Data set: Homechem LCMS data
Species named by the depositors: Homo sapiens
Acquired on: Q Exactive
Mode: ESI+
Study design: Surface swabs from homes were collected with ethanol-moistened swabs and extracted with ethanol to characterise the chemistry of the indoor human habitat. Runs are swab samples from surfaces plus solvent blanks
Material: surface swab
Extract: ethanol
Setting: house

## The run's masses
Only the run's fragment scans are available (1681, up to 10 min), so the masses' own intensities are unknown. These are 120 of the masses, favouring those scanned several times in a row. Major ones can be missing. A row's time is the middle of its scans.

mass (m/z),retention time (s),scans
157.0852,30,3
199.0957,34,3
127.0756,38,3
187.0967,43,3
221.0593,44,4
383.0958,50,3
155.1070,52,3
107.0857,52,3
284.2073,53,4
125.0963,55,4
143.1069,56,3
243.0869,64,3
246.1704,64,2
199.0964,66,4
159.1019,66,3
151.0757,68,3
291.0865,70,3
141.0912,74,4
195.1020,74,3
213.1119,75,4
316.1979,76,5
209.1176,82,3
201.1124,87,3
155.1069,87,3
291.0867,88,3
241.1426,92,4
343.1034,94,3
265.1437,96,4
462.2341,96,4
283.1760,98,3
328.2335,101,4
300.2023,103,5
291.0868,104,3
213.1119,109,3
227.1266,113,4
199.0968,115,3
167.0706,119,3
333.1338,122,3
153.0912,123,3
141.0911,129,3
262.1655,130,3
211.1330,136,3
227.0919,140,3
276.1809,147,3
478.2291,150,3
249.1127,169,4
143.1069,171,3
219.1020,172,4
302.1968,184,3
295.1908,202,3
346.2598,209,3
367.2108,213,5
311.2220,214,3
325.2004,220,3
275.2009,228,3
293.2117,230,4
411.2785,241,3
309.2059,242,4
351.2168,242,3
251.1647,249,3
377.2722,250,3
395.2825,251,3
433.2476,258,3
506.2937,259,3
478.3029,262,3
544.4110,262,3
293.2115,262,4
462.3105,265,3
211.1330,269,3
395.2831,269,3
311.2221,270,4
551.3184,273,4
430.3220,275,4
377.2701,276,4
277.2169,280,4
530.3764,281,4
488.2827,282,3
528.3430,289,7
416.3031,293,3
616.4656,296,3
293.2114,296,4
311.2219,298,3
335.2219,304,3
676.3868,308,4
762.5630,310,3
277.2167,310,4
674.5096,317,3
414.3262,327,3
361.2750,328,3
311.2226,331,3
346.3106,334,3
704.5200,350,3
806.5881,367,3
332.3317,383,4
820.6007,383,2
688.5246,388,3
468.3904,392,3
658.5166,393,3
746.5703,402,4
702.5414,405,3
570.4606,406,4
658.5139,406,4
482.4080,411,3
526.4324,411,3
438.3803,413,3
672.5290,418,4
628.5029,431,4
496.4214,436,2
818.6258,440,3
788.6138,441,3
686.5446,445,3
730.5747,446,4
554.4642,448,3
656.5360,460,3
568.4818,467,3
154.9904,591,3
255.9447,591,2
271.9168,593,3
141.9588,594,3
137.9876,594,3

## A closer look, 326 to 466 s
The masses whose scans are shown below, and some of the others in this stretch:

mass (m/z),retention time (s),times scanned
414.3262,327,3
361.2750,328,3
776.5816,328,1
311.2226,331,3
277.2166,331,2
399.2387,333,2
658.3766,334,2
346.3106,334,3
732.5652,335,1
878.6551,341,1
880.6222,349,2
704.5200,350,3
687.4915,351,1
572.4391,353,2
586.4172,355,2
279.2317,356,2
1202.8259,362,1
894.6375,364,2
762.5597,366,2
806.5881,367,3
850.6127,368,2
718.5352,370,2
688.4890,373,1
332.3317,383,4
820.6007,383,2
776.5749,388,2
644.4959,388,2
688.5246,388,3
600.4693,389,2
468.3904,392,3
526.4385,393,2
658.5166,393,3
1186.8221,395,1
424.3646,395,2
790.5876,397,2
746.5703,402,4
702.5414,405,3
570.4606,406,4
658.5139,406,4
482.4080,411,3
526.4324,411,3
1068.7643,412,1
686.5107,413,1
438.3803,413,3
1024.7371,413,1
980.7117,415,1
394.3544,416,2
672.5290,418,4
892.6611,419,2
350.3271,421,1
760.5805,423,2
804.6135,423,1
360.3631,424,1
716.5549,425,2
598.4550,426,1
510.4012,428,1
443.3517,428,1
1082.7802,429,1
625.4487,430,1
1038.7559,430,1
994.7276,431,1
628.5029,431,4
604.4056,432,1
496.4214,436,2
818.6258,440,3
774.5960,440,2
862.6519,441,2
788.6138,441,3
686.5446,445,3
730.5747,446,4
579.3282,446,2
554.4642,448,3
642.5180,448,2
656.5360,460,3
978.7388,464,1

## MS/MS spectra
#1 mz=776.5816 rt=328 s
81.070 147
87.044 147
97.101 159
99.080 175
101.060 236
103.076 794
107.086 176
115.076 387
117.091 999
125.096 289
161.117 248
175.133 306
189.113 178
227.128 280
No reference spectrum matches. No formula scored well. Low-mass fragments fit 161.117 C8H17O3+, 125.096 C8H13O+, 117.091 C6H13O2+, 115.076 C6H11O2+, 107.086 C8H11+, 103.076 C5H11O2+, 101.060 C5H9O2+, 99.080 C6H11O+, 97.101 C7H13+, 87.044 C4H7O2+, 81.070 C6H9+.

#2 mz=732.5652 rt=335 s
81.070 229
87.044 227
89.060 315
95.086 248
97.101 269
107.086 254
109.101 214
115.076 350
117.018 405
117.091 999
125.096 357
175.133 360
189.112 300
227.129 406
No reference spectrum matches. Formula candidates: C40H78NO10+, score 0.31. Low-mass fragments fit 125.096 C8H13O+, 117.091 C6H13O2+, 115.076 C6H11O2+, 109.101 C8H13+, 107.086 C8H11+, 97.101 C7H13+, 95.086 C7H11+, 89.060 C4H9O2+, 87.044 C4H7O2+, 81.070 C6H9+.

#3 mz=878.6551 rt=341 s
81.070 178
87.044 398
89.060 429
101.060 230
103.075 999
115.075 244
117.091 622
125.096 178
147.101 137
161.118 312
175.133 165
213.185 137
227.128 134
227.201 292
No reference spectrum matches. No formula scored well. Low-mass fragments fit 161.118 C8H17O3+, 125.096 C8H13O+, 117.091 C6H13O2+, 115.075 C6H11O2+, 103.075 C5H11O2+, 101.060 C5H9O2+, 89.060 C4H9O2+, 87.044 C4H7O2+, 81.070 C6H9+.

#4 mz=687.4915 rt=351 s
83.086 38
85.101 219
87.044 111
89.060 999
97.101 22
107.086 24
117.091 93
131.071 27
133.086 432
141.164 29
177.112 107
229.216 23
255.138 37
Tentatively CCCCCCCCCCOCCOCCOCCOCCOCCOCCOCCOCCOCCOCCOCCOCCO or a related isomer (C34H70O13, [M+H]+). (p = 0.69).
Fragment ions: m/z 177.112 C8H17O4+; m/z 133.086 C6H13O3+; m/z 117.091 C6H13O2+; m/z 89.060 C4H9O2+; m/z 87.044 C4H7O2+; m/z 85.101 C6H13+

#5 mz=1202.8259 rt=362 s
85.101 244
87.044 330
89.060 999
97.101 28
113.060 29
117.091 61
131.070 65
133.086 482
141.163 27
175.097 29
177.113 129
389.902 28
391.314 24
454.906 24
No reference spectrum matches. No formula scored well. Low-mass fragments fit 133.086 C6H13O3+, 131.070 C6H11O3+, 89.060 C4H9O2+, 87.044 C4H7O2+, 85.101 C6H13+.

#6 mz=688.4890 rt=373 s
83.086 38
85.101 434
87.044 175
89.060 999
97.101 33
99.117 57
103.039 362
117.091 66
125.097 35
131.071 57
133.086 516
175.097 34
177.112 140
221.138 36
Likely formula C33H66O13 ([M+NH4]+, ion C33H70NO13+). (p = 0.74).
Fragment ions: m/z 177.112 C8H17O4+; m/z 133.086 C6H13O3+; m/z 131.071 C6H11O3+; m/z 117.091 C6H13O2+; m/z 103.039 C4H7O3+; m/z 99.117 C7H15+; m/z 89.060 C4H9O2+; m/z 87.044 C4H7O2+; m/z 85.101 C6H13+
Chance of each structure for C33H66O13 [M+NH4]+: CCCCCCCCCCOCCOCCOCCOCCOCCOCCOCCOCCOCCOCCOCCC(=O)O (34%); CCCCCCCCCCOCCOCCOCCOCCOCCOCCOCCOCCOCCOCCOCC(=O)OC (13%); something else (53%)

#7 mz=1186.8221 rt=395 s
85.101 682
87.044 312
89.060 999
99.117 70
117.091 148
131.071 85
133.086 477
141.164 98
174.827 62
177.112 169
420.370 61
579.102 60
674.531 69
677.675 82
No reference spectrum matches. No formula scored well. Low-mass fragments fit 141.164 C10H21+, 131.071 C6H11O3+, 117.091 C6H13O2+, 99.117 C7H15+, 89.060 C4H9O2+, 87.044 C4H7O2+, 85.101 C6H13+.

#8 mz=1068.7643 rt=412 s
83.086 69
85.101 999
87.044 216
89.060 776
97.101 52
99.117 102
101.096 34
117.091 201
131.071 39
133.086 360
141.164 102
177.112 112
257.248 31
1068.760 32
Tentatively CCCCCCCCCCCCCCOCCOCCOCCOCCOCCOCCOCCOCCOCCOCCOCCOCCOCCOCCOCCOCCOCCOCCOCCO or a related isomer (C52H106O20, [M+NH4]+). (p = 0.51).
Fragment ions: m/z 1068.760 C52H110NO20+ (precursor); m/z 177.112 C8H17O4+; m/z 141.164 C10H21+; m/z 133.086 C6H13O3+; m/z 117.091 C6H13O2+; m/z 99.117 C7H15+; m/z 97.101 C7H13+; m/z 89.060 C4H9O2+; m/z 87.044 C4H7O2+; m/z 85.101 C6H13+; m/z 83.086 C6H11+
Chance of each structure for C52H106O20 [M+NH4]+: CCCCCCCCCCCCCCOCCOCCOCCOCCOCCOCCOCCOCCOCCOCCOCCOCCOCCOCCOCCOCCOCCOCCOCCO (34%); something else (66%)

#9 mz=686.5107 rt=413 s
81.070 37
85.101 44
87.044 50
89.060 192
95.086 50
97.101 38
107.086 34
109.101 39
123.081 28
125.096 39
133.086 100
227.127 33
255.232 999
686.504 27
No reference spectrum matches. No formula scored well. Low-mass fragments fit 133.086 C6H13O3+, 89.060 C4H9O2+.

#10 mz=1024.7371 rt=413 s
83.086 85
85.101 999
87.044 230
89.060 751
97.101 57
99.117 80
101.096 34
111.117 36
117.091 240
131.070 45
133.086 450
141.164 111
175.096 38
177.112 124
Tentatively CCCCCCCCCCCCCCOCCOCCOCCOCCOCCOCCOCCOCCOCCOCCOCCOCCOCCOCCOCCOCCOCCOCCO or a related isomer (C50H102O19, [M+NH4]+). (p = 0.51).
Fragment ions: m/z 177.112 C8H17O4+; m/z 141.164 C10H21+; m/z 133.086 C6H13O3+; m/z 131.070 C6H11O3+; m/z 117.091 C6H13O2+; m/z 99.117 C7H15+; m/z 97.101 C7H13+; m/z 89.060 C4H9O2+; m/z 87.044 C4H7O2+; m/z 85.101 C6H13+; m/z 83.086 C6H11+
Chance of each structure for C50H102O19 [M+NH4]+: CCCCCCCCCCCCCCOCCOCCOCCOCCOCCOCCOCCOCCOCCOCCOCCOCCOCCOCCOCCOCCOCCOCCO (33%); something else (67%)

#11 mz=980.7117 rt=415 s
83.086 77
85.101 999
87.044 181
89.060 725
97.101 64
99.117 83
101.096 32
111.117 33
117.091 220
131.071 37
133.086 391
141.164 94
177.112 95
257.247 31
Likely formula C48H98O18 ([M+NH4]+, ion C48H102NO18+). (p = 0.80).
Fragment ions: m/z 177.112 C8H17O4+; m/z 141.164 C10H21+; m/z 133.086 C6H13O3+; m/z 117.091 C6H13O2+; m/z 99.117 C7H15+; m/z 97.101 C7H13+; m/z 89.060 C4H9O2+; m/z 87.044 C4H7O2+; m/z 85.101 C6H13+; m/z 83.086 C6H11+
Chance of each structure for C48H98O18 [M+NH4]+: CCCCCCCCCCOCC(C)OCC(C)OCC(C)OCC(C)OCCOCCOCCOCCOCCOCCOCCOCCOCCOCCOCCOCCOCCO (in silico) (12%); something else (88%)

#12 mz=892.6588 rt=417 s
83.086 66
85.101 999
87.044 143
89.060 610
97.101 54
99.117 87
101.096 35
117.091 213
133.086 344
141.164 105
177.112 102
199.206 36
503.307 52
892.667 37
Tentatively CCCCCCCCCCCCCCOCCOCCOCCOCCOCCOCCOCCOCCOCCOCCOCCOCCOCCOCCOCCO or a related isomer (C44H90O16, [M+NH4]+). (p = 0.51).
Fragment ions: m/z 892.667 C44H94NO16+ (precursor); m/z 503.307 C22H47O12+; m/z 177.112 C8H17O4+; m/z 141.164 C10H21+; m/z 133.086 C6H13O3+; m/z 117.091 C6H13O2+; m/z 99.117 C7H15+; m/z 97.101 C7H13+; m/z 89.060 C4H9O2+; m/z 87.044 C4H7O2+; m/z 85.101 C6H13+; m/z 83.086 C6H11+
Chance of each structure for C44H90O16 [M+NH4]+: CCCCCCCCCCCCCCOCCOCCOCCOCCOCCOCCOCCOCCOCCOCCOCCOCCOCCOCCOCCO (33%); something else (67%)

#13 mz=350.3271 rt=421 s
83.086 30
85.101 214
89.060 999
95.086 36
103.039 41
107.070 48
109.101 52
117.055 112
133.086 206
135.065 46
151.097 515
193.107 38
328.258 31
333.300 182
Tentatively 2-[2-(2-tridecoxyethoxy)ethoxy]ethanol, CCCCCCCCCCCCCOCCOCCOCCO or a related isomer (C19H40O4, [M+NH4]+). (p = 0.54).
Fragment ions: m/z 333.300 C19H41O4+ loss of NH3; m/z 151.097 C6H15O4+; m/z 135.065 C5H11O4+; m/z 117.055 C5H9O3+; m/z 109.101 C8H13+; m/z 107.070 C4H11O3+; m/z 103.039 C4H7O3+; m/z 85.101 C6H13+

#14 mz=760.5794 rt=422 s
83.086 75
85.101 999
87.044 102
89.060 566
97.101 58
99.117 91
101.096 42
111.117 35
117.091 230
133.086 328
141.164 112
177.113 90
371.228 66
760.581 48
Likely formula C38H78O13 ([M+NH4]+, ion C38H82NO13+). (p = 0.78).
Fragment ions: m/z 760.581 C38H82NO13+ (precursor); m/z 371.228 C16H35O9+; m/z 177.113 C8H17O4+; m/z 141.164 C10H21+; m/z 133.086 C6H13O3+; m/z 117.091 C6H13O2+; m/z 101.096 C6H13O+; m/z 99.117 C7H15+; m/z 97.101 C7H13+; m/z 89.060 C4H9O2+; m/z 87.044 C4H7O2+; m/z 85.101 C6H13+; m/z 83.086 C6H11+
Chance of each structure for C38H78O13 [M+NH4]+: CCCCCCCCCCOCC(C)OCC(C)OCC(C)OCC(C)OCCOCCOCCOCCOCCOCCOCCOCCO (in silico) (19%); something else (81%)

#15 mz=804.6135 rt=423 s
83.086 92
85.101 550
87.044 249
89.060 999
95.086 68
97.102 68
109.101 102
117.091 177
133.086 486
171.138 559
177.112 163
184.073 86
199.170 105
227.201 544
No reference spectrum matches. No formula scored well. Low-mass fragments fit 171.138 C10H19O2+, 133.086 C6H13O3+, 117.091 C6H13O2+, 109.101 C8H13+, 97.102 C7H13+, 95.086 C7H11+, 89.060 C4H9O2+, 87.044 C4H7O2+, 85.101 C6H13+, 83.086 C6H11+.

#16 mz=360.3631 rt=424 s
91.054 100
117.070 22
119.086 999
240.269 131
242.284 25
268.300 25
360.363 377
Tentatively (4-ethylphenyl)methyl-dimethyl-tetradecylazanium, CCCCCCCCCCCCCC[N+](C)(C)Cc1ccc(CC)cc1 or a related isomer (C25H46N, [M]+). (p = 0.62).
Fragment ions: m/z 360.363 C25H46N+ (precursor); m/z 240.269 C16H34N+; m/z 119.086 C9H11+; m/z 91.054 C7H7+

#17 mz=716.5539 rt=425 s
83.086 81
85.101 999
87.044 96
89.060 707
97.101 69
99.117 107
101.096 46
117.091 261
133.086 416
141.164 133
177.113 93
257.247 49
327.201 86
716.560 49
Likely formula C36H74O12 ([M+NH4]+, ion C36H78NO12+). (p = 0.80).
Fragment ions: m/z 716.560 C36H78NO12+ (precursor); m/z 327.201 C14H31O8+; m/z 257.247 C16H33O2+; m/z 177.113 C8H17O4+; m/z 141.164 C10H21+; m/z 133.086 C6H13O3+; m/z 117.091 C6H13O2+; m/z 101.096 C6H13O+; m/z 99.117 C7H15+; m/z 97.101 C7H13+; m/z 89.060 C4H9O2+; m/z 87.044 C4H7O2+; m/z 85.101 C6H13+; m/z 83.086 C6H11+
Chance of each structure for C36H74O12 [M+NH4]+: CCCCCCCCCCOCC(C)OCC(C)OCC(C)OCC(C)OCCOCCOCCOCCOCCOCCOCCO (in silico) (18%); something else (82%)

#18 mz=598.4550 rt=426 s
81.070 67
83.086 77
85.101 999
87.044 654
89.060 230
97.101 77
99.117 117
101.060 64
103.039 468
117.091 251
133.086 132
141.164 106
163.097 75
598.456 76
Likely formula C30H60O10 ([M+NH4]+, ion C30H64NO10+). A better scan would help confirm this. (p = 0.77).
Fragment ions: m/z 598.456 C30H64NO10+ (precursor); m/z 163.097 C7H15O4+; m/z 141.164 C10H21+; m/z 133.086 C6H13O3+; m/z 117.091 C6H13O2+; m/z 103.039 C4H7O3+; m/z 101.060 C5H9O2+; m/z 99.117 C7H15+; m/z 97.101 C7H13+; m/z 89.060 C4H9O2+; m/z 87.044 C4H7O2+; m/z 85.101 C6H13+; m/z 83.086 C6H11+; m/z 81.070 C6H9+
Chance of each structure for C30H60O10 [M+NH4]+: CCCCCCCCCCCCCC(=O)OCCOCCOCCOCCOCCOCCOCCOCCO (38%); something else (62%)

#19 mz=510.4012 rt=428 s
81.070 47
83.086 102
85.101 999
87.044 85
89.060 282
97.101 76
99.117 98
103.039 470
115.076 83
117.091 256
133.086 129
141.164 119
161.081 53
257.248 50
Likely formula C26H52O8 ([M+NH4]+, ion C26H56NO8+). A better scan would help confirm this. (p = 0.89).
Fragment ions: m/z 257.248 C16H33O2+; m/z 161.081 C7H13O4+; m/z 141.164 C10H21+; m/z 133.086 C6H13O3+; m/z 117.091 C6H13O2+; m/z 115.076 C6H11O2+; m/z 103.039 C4H7O3+; m/z 99.117 C7H15+; m/z 97.101 C7H13+; m/z 89.060 C4H9O2+; m/z 87.044 C4H7O2+; m/z 85.101 C6H13+; m/z 83.086 C6H11+; m/z 81.070 C6H9+
Chance of each structure for C26H52O8 [M+NH4]+: CCCCCCCCCCCCCCOCCOCCOCCOCCOCCOCC(=O)O (10%); something else (90%)

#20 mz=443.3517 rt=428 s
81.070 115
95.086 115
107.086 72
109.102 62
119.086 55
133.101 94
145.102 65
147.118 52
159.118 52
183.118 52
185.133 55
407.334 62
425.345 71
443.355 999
The ion is C29H47O3+. A better scan would help confirm this. (p = 0.98).
Fragment ions: m/z 443.355 C29H47O3+ (precursor); m/z 185.133 C14H17+; m/z 183.118 C14H15+; m/z 159.118 C12H15+; m/z 147.118 C11H15+; m/z 145.102 C11H13+; m/z 133.101 C10H13+; m/z 119.086 C9H11+; m/z 109.102 C8H13+; m/z 107.086 C8H11+; m/z 95.086 C7H11+; m/z 81.070 C6H9+

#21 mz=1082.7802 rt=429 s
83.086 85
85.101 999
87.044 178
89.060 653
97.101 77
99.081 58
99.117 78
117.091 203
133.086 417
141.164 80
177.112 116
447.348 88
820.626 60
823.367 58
Tentative composition C53H112NO20+. (p = 0.72).
Fragment ions: m/z 447.348 C28H47O4+; m/z 177.112 C8H17O4+; m/z 141.164 C10H21+; m/z 133.086 C6H13O3+; m/z 117.091 C6H13O2+; m/z 99.117 C7H15+; m/z 99.081 C6H11O+; m/z 97.101 C7H13+; m/z 89.060 C4H9O2+; m/z 87.044 C4H7O2+; m/z 85.101 C6H13+; m/z 83.086 C6H11+
Chance of each structure for C53H108O20 [M+NH4]+: CCCCCCCCCCCCCCCOCCOCCOCCOCCOCCOCCOCCOCCOCCOCCOCCOCCOCCOCCOCCOCCOCCOCCOCCO (23%); CCCCCCCCCCCCCOCC(C)OCC(C)OCCOCCOCCOCCOCCOCCOCCOCCOCCOCCOCCOCCOCCOCCOCCOCCOCCO (in silico) (3%); CCCCCCCCCCCCOCCOCCOCCOCCOCCOCCOCCOCCOCCOCCOCCOCCOCCOCCOCCOCCOCCOCCOCCOC(C)C (in silico) (3%); something else (71%)

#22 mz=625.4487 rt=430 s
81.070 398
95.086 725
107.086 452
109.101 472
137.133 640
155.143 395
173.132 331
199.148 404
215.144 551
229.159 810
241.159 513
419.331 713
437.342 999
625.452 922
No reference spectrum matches. Formula candidates: C39H61O6+, score 0.75. The first would be C39H60O6 as [M+H]+. Assuming C39H61O6+: fragments: 437.342 C30H45O2+, 419.331 C30H43O+, 241.159 C17H21O+, 229.159 C16H21O+, 215.144 C15H19O+, 199.148 C15H19+, 173.132 C13H17+, 155.143 C10H19O+, 137.133 C10H17+, 109.101 C8H13+, 107.086 C8H11+, 95.086 C7H11+, 81.070 C6H9+.

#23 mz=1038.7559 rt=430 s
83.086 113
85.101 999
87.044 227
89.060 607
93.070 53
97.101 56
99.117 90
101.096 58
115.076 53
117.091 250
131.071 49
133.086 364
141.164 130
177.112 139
Tentative composition C51H108NO19+. (p = 0.58).
Fragment ions: m/z 177.112 C8H17O4+; m/z 141.164 C10H21+; m/z 133.086 C6H13O3+; m/z 131.071 C6H11O3+; m/z 117.091 C6H13O2+; m/z 115.076 C6H11O2+; m/z 101.096 C6H13O+; m/z 99.117 C7H15+; m/z 97.101 C7H13+; m/z 93.070 C7H9+; m/z 89.060 C4H9O2+; m/z 87.044 C4H7O2+; m/z 85.101 C6H13+; m/z 83.086 C6H11+
Chance of each structure for C51H104O19 [M+NH4]+: CCCCCCCCCCCCCCCOCCOCCOCCOCCOCCOCCOCCOCCOCCOCCOCCOCCOCCOCCOCCOCCOCCOCCO (19%); CCCCCCCCCCCCCOCC(C)OCC(C)OCCOCCOCCOCCOCCOCCOCCOCCOCCOCCOCCOCCOCCOCCOCCOCCO (in silico) (3%); CCCCCCCCCCCCCOCCOCCOCCOCCOCCOCCOCCOCCOCCOCCOCCOCCOCCOCCOCCOCCOCCOCCOCC (in silico) (3%); something else (75%)

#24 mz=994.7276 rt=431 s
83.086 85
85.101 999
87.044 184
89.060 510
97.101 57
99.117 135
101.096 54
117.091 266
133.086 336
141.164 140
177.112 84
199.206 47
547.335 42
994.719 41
Likely formula C49H100O18 ([M+NH4]+, ion C49H104NO18+). (p = 0.79).
Fragment ions: m/z 994.719 C49H104NO18+ (precursor); m/z 547.335 C24H51O13+; m/z 199.206 C13H27O+; m/z 177.112 C8H17O4+; m/z 141.164 C10H21+; m/z 133.086 C6H13O3+; m/z 117.091 C6H13O2+; m/z 101.096 C6H13O+; m/z 99.117 C7H15+; m/z 97.101 C7H13+; m/z 89.060 C4H9O2+; m/z 87.044 C4H7O2+; m/z 85.101 C6H13+; m/z 83.086 C6H11+
Chance of each structure for C49H100O18 [M+NH4]+: CCCCCCCCCCCCCCCOCCOCCOCCOCCOCCOCCOCCOCCOCCOCCOCCOCCOCCOCCOCCOCCOCCO (44%); something else (56%)

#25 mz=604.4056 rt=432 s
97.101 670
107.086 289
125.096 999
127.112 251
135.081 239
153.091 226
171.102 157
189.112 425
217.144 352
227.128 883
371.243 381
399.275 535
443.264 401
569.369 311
Likely formula C31H54O10 ([M+NH4]+, ion C31H58NO10+). (p = 0.81).
Fragment ions: m/z 569.369 C31H53O9+ loss of H2O + NH3; m/z 443.264 C23H39O8+; m/z 399.275 C22H39O6+; m/z 371.243 C20H35O6+; m/z 227.128 C12H19O4+; m/z 217.144 C11H21O4+; m/z 189.112 C9H17O4+; m/z 171.102 C9H15O3+; m/z 153.091 C9H13O2+; m/z 135.081 C9H11O+; m/z 127.112 C8H15O+; m/z 125.096 C8H13O+; m/z 107.086 C8H11+; m/z 97.101 C7H13+

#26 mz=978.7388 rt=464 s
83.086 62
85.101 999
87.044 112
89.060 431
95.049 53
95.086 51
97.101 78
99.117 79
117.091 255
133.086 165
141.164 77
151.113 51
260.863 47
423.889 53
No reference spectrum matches. No formula scored well. Low-mass fragments fit 151.113 C10H15O+, 141.164 C10H21+, 133.086 C6H13O3+, 117.091 C6H13O2+, 99.117 C7H15+, 97.101 C7H13+, 95.086 C7H11+, 95.049 C6H7O+, 89.060 C4H9O2+, 87.044 C4H7O2+, 85.101 C6H13+, 83.086 C6H11+.

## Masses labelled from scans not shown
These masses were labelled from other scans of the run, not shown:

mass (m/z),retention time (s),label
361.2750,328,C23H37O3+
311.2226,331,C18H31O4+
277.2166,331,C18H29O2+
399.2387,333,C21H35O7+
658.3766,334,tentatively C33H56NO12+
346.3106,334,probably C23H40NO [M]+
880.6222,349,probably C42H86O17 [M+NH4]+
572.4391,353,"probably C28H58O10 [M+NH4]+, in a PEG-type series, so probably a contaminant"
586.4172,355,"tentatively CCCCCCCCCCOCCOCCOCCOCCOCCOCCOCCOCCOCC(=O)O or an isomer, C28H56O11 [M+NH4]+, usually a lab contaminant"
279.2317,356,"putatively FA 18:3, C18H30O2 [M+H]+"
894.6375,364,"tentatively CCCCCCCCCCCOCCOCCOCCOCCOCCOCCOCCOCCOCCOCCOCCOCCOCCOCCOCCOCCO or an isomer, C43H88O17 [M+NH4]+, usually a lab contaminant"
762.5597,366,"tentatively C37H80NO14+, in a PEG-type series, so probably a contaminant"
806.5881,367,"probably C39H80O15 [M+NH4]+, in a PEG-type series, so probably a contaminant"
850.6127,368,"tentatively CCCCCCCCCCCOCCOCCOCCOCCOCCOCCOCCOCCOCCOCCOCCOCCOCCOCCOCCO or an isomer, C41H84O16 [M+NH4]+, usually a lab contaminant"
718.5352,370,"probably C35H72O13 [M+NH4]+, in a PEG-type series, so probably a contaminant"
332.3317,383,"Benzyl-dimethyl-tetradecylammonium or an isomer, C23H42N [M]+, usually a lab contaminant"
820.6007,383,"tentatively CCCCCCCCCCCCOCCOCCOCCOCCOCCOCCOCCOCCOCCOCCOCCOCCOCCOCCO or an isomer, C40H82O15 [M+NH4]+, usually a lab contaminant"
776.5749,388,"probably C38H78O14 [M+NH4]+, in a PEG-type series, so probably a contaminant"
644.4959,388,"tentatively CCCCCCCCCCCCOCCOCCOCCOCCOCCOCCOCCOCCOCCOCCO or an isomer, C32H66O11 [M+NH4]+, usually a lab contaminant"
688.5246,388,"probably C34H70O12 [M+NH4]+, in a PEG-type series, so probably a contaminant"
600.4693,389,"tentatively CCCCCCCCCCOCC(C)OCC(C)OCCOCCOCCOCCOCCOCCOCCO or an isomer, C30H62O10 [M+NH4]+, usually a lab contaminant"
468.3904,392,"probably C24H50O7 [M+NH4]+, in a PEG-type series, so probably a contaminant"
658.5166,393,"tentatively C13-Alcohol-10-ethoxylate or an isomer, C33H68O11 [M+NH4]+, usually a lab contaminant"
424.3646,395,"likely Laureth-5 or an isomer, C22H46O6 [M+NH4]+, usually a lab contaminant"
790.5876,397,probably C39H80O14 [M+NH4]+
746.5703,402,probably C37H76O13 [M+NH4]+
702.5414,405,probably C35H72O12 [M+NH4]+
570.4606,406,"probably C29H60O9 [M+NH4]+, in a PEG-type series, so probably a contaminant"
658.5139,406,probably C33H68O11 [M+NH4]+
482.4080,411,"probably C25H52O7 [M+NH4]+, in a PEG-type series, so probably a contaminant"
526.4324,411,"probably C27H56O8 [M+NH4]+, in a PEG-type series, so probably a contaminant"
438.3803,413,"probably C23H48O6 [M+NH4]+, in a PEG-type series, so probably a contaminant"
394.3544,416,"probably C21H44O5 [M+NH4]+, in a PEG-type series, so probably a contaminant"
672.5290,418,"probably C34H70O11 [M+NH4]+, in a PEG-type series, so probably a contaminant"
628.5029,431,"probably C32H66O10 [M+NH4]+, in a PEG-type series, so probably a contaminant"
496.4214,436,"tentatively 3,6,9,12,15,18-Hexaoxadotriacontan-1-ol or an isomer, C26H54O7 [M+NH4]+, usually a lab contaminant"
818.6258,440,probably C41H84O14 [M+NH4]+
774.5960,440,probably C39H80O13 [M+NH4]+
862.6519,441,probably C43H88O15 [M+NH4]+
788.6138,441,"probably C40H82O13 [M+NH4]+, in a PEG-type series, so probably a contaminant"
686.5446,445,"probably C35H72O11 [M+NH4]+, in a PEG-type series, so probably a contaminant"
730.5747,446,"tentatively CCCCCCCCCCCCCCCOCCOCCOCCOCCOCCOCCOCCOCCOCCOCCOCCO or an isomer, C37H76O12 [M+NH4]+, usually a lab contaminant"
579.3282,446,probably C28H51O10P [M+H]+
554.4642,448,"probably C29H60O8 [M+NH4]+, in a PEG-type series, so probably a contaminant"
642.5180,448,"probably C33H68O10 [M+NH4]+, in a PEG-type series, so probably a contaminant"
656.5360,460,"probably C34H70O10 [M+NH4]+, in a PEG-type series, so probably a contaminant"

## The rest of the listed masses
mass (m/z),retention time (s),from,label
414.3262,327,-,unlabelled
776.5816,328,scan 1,unlabelled
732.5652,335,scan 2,unlabelled
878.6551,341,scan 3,unlabelled
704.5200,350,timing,"probably [M+NH4]+ of the molecule that gives 687.4915 (C34H70O13), usually a lab contaminant"
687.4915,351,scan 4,"tentatively CCCCCCCCCCOCCOCCOCCOCCOCCOCCOCCOCCOCCOCCOCCOCCO or an isomer, C34H70O13 [M+H]+, usually a lab contaminant"
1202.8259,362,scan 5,unlabelled
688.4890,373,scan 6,probably C33H66O13 [M+NH4]+
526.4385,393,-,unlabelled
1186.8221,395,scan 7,unlabelled
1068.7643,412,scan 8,"tentatively CCCCCCCCCCCCCCOCCOCCOCCOCCOCCOCCOCCOCCOCCOCCOCCOCCOCCOCCOCCOCCOCCOCCOCCO or an isomer, C52H106O20 [M+NH4]+, usually a lab contaminant"
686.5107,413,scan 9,unlabelled
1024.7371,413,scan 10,"tentatively CCCCCCCCCCCCCCOCCOCCOCCOCCOCCOCCOCCOCCOCCOCCOCCOCCOCCOCCOCCOCCOCCOCCO or an isomer, C50H102O19 [M+NH4]+, usually a lab contaminant"
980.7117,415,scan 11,"probably C48H98O18 [M+NH4]+, in a PEG-type series, so probably a contaminant"
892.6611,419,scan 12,"tentatively CCCCCCCCCCCCCCOCCOCCOCCOCCOCCOCCOCCOCCOCCOCCOCCOCCOCCOCCOCCO or an isomer, C44H90O16 [M+NH4]+, usually a lab contaminant"
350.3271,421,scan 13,"tentatively 2-[2-(2-tridecoxyethoxy)ethoxy]ethanol or an isomer, C19H40O4 [M+NH4]+, usually a lab contaminant"
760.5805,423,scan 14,"probably C38H78O13 [M+NH4]+, in a PEG-type series, so probably a contaminant"
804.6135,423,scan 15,unlabelled
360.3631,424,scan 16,"tentatively (4-ethylphenyl)methyl-dimethyl-tetradecylazanium or an isomer, C25H46N [M]+, usually a lab contaminant"
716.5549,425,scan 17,"probably C36H74O12 [M+NH4]+, in a PEG-type series, so probably a contaminant"
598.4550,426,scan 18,probably C30H60O10 [M+NH4]+
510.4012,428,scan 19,probably C26H52O8 [M+NH4]+
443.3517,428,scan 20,probably C29H47O3+
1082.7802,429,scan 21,tentatively C53H112NO20+
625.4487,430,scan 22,unlabelled
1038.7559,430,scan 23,tentatively C51H108NO19+
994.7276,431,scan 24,probably C49H100O18 [M+NH4]+
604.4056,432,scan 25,probably C31H54O10 [M+NH4]+
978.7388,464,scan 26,unlabelled

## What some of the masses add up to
- At 351 s, 2 masses probably come from one molecule, tentatively CCCCCCCCCCOCCOCCOCCOCCOCCOCCOCCOCCOCCOCCOCCOCCO or an isomer (C34H70O13), usually a lab contaminant: 687.4915 [M+H]+ and 704.5200 [M+NH4]+.